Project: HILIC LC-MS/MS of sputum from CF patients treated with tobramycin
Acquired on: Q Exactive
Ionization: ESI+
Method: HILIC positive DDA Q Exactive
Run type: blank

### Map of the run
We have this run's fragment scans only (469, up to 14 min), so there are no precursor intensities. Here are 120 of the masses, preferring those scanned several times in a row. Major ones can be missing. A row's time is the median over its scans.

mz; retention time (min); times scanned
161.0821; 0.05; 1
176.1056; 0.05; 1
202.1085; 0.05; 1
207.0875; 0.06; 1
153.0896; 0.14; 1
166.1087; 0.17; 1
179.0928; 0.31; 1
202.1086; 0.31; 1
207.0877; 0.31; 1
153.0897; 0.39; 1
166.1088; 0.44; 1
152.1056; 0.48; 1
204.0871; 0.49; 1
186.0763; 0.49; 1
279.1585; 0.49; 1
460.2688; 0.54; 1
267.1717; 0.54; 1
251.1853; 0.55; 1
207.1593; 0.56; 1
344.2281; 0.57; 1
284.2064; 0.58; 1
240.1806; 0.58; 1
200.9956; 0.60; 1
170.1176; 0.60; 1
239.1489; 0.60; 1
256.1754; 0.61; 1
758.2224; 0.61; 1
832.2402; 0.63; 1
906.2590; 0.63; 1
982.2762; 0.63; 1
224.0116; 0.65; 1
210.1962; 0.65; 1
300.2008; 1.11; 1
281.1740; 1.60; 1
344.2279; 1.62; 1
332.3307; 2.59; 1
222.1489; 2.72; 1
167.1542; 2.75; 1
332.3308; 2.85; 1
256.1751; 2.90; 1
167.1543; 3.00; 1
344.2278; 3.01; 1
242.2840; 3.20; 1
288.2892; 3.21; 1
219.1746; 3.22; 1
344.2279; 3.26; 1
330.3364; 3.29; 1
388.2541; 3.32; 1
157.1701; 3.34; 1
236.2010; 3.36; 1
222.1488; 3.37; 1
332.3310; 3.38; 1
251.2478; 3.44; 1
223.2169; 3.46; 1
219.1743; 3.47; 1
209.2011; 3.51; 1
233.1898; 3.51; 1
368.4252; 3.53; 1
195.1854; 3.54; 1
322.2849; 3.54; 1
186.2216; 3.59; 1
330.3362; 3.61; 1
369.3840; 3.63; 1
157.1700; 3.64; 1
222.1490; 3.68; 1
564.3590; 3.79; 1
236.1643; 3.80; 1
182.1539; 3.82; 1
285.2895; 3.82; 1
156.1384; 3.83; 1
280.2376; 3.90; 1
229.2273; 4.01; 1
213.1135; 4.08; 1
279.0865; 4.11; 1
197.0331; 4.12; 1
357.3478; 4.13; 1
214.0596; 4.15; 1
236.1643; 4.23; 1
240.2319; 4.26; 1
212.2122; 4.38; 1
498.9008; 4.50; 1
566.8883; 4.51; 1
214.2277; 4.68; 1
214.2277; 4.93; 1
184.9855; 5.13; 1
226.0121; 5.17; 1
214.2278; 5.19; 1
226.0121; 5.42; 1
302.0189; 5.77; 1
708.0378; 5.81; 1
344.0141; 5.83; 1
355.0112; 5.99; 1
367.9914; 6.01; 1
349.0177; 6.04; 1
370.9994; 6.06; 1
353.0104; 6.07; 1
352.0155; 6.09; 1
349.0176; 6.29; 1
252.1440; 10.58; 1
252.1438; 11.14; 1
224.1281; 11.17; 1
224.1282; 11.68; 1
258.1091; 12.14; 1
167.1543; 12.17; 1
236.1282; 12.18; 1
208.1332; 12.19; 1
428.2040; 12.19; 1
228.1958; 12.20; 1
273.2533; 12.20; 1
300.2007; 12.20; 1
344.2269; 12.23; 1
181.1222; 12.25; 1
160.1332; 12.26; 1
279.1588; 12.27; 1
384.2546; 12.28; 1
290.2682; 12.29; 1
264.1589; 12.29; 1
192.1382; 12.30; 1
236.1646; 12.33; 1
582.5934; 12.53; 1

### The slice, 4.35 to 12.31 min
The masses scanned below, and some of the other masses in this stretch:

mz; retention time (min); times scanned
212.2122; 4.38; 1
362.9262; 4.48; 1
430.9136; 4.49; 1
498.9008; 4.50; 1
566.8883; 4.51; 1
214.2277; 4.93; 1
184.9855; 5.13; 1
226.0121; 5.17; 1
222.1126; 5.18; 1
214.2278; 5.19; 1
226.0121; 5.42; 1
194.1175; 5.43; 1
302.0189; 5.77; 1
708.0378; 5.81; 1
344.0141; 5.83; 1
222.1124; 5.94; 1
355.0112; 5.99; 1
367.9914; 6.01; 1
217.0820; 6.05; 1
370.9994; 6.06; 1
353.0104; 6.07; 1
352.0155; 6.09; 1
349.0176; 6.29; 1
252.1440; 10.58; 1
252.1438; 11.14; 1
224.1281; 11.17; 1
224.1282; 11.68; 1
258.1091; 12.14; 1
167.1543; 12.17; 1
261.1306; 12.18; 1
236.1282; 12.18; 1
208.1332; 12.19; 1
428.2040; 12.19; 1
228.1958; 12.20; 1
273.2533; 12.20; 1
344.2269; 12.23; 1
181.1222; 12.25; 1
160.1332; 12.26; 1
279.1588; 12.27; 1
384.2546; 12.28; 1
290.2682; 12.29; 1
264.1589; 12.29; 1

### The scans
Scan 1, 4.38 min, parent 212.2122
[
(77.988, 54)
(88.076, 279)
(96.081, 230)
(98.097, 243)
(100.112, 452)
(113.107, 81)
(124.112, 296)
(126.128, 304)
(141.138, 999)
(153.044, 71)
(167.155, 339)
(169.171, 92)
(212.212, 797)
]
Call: Ion C12H26N3+, likely [M+H]+ of C12H25N3; structure open.
Peaks:
212.212 C12H26N3+ (precursor)
169.171 C10H21N2+ loss of C2H5N
167.155 C10H19N2+ loss of C2H7N
141.138 C8H17N2+ loss of C4H9N
126.128 C8H16N+ loss of C4H10N2
124.112 C8H14N+ loss of C4H12N2
113.107 C6H13N2+ loss of C6H13N
100.112 C6H14N+
98.097 C6H12N+
96.081 C6H10N+

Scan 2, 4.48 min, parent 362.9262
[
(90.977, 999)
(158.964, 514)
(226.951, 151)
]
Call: Reads as salt cluster ion.

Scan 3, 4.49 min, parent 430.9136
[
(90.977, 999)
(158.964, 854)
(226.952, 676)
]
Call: Reads as salt cluster ion.

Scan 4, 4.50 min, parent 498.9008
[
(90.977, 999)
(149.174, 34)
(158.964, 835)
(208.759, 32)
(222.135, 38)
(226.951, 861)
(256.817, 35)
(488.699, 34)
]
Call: Reads as salt cluster ion.

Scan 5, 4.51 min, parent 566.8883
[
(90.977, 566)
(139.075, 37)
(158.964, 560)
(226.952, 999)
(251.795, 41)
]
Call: Reads as salt cluster ion.

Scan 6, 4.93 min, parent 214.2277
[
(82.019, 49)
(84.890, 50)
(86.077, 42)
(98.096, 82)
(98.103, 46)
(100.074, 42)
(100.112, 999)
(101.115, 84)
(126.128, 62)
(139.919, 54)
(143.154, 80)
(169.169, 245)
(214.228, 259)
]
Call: Ion C12H28N3+, likely [M+H]+ of C12H27N3; structure open.
Peaks:
214.228 C12H28N3+ (precursor)
169.169 C10H21N2+ loss of C2H7N
143.154 C8H19N2+ loss of C4H9N
126.128 C8H16N+ loss of C4H12N2
100.112 C6H14N+
98.096 C6H12N+

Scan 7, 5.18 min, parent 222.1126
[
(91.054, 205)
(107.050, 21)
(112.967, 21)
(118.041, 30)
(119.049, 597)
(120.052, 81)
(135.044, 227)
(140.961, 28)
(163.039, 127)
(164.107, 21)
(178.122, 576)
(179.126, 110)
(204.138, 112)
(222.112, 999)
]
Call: Ion formula C12H16NO3+; adduct and structure open.
Peaks:
222.112 C12H16NO3+ (precursor)
178.122 C11H16NO+ loss of CO2
163.039 C9H7O3+ loss of C3H9N
135.044 C8H7O2+ loss of C4H9NO
119.049 C8H7O+
91.054 C7H7+

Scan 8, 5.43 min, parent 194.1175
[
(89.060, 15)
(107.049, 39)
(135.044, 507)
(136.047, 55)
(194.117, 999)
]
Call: Ion formula C11H16NO2+; adduct and structure open.
Peaks:
194.117 C11H16NO2+ (precursor)
135.044 C8H7O2+ loss of C3H9N
107.049 C7H7O+ loss of C4H9NO

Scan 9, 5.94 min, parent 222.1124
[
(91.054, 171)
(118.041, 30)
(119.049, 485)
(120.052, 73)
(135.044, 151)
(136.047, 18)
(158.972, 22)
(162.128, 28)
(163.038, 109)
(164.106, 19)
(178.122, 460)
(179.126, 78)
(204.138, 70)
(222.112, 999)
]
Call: Ion formula C12H16NO3+; adduct and structure open.
Peaks:
222.112 C12H16NO3+ (precursor)
178.122 C11H16NO+ loss of CO2
163.038 C9H7O3+ loss of C3H9N
135.044 C8H7O2+ loss of C4H9NO
119.049 C8H7O+
91.054 C7H7+

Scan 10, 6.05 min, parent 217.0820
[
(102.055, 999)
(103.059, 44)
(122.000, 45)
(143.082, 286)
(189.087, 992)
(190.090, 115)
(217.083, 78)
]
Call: Ion C8H13N2O5+, likely [M+H]+ of C8H12N2O5; structure open.
Peaks:
217.083 C8H13N2O5+ (precursor)
189.087 C7H13N2O4+ loss of CO
143.082 C6H11N2O2+ loss of C2H2O3
102.055 C4H8NO2+
Candidates, with the chance of each:
19% 2-[4-(carboxymethyl)-3-oxopiperazin-1-yl]acetic acid, O=C(O)CN1CCN(CC(=O)O)C(=O)C1 as [M+H]+
13% Ethylenediaminetriacetic acid, O=C(O)CNCCN(CC(=O)O)CC(=O)O as [M+H-H2O]+
3% CC(C(=O)O)N1CC(C(=O)O)NCC1=O as [M+H]+ (in silico)
65% something else

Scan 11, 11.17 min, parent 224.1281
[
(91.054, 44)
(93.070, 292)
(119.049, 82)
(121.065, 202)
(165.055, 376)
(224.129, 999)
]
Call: Ion formula C12H18NO3+; adduct and structure open.
Peaks:
224.129 C12H18NO3+ (precursor)
165.055 C9H9O3+ loss of C3H9N
121.065 C8H9O+
119.049 C8H7O+
93.070 C7H9+
91.054 C7H7+

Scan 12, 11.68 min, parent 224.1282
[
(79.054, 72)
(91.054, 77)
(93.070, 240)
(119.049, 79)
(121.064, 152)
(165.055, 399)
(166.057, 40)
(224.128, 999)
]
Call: Ion formula C12H18NO3+; adduct and structure open.
Peaks:
224.128 C12H18NO3+ (precursor)
165.055 C9H9O3+ loss of C3H9N
121.064 C8H9O+
119.049 C8H7O+
93.070 C7H9+
91.054 C7H7+
79.054 C6H7+
Candidates for C12H18NO3 [M]+, with the chance of each:
10% tyrosine betaine, C[N+](C)(C)C(Cc1ccc(O)cc1)C(=O)O
5% C[N+](C)(C)CC(OC(=O)O)c1ccccc1 (in silico)
85% something else

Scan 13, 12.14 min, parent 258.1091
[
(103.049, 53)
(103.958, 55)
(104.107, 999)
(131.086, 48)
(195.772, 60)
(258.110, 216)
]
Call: Ion formula probably C13H17NNaO3+. Another ion of the same compound would help confirm this.
Peaks:
258.110 C13H17NNaO3+ (precursor)
131.086 C10H11+
104.107 C5H14NO+

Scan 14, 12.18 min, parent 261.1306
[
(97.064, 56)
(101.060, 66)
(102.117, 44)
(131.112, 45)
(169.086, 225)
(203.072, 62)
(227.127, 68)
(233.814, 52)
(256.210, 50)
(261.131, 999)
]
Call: [M+Na]+ of C10H22O6; best candidate, uncertain: pentaethylene glycol, OCCOCCOCCOCCOCCO. Another ion of the same compound would help confirm this.
Peaks:
261.131 C10H22NaO6+ (precursor)
169.086 C9H13O3+
101.060 C5H9O2+
97.064 C6H9O+

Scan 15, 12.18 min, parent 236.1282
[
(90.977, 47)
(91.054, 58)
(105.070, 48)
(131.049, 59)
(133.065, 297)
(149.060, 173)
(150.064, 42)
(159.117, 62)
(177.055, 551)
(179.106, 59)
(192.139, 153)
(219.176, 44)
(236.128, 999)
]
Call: Ion formula C13H18NO3+; adduct and structure open.
Peaks:
236.128 C13H18NO3+ (precursor)
192.139 C12H18NO+ loss of CO2
179.106 C11H15O2+ loss of C2H3NO
177.055 C10H9O3+ loss of C3H9N
159.117 C12H15+ loss of CH3NO3
149.060 C9H9O2+ loss of C4H9NO
133.065 C9H9O+
131.049 C9H7O+
105.070 C8H9+
91.054 C7H7+

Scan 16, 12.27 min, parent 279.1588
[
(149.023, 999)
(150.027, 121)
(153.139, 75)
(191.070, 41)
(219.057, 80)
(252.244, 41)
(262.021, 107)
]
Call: Ion C16H23O4+, likely [M+H]+ of C16H22O4; structure open.
Peaks:
191.070 C11H11O3+ loss of C5H12O
149.023 C8H5O3+

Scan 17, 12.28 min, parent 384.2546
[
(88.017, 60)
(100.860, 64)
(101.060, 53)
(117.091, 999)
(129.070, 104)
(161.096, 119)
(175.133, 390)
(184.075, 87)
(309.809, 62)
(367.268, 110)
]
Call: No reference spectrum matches. Tentative formulas, best first: C24H34NO3+ 0.16. Fragments with one fitting formula: 129.070 C10H9+, 117.091 C6H13O2+, 101.060 C5H9O2+.

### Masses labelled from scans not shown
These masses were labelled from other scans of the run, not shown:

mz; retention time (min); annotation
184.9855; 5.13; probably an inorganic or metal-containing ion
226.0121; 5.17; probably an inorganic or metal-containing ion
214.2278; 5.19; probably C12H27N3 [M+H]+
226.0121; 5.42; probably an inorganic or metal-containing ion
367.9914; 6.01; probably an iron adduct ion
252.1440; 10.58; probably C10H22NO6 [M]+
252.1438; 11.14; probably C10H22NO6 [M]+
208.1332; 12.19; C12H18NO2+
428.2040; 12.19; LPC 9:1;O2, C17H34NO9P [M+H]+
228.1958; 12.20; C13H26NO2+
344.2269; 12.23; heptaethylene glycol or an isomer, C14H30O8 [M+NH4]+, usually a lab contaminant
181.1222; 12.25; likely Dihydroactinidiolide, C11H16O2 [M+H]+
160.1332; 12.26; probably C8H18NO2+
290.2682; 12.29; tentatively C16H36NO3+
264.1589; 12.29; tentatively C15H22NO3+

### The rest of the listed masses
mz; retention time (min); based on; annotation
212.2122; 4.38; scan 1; probably C12H25N3 [M+H]+
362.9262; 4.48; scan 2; probably a salt cluster ion
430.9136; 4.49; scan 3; probably a salt cluster ion
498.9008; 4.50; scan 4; probably a salt cluster ion
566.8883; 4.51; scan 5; probably a salt cluster ion
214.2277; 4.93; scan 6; probably C12H27N3 [M+H]+
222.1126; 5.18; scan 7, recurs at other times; C12H16NO3+ (perhaps background, or a peak's tail)
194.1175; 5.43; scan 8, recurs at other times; C11H16NO2+ (perhaps background, or a peak's tail)
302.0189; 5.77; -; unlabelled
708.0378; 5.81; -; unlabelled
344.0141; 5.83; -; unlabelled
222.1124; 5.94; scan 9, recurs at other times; C12H16NO3+ (perhaps background, or a peak's tail)
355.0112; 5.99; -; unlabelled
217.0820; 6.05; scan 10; probably C8H12N2O5 [M+H]+
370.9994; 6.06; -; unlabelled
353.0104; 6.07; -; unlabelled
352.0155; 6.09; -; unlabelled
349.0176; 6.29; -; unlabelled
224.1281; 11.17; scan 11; C12H18NO3+
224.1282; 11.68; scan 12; C12H18NO3+
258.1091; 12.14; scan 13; tentatively C13H17NNaO3+
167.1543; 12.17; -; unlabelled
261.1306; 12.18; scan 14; tentatively pentaethylene glycol, C10H22O6 [M+Na]+, usually a lab contaminant
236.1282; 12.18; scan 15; C13H18NO3+
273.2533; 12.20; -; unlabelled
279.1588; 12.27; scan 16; probably C16H22O4 [M+H]+
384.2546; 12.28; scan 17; unlabelled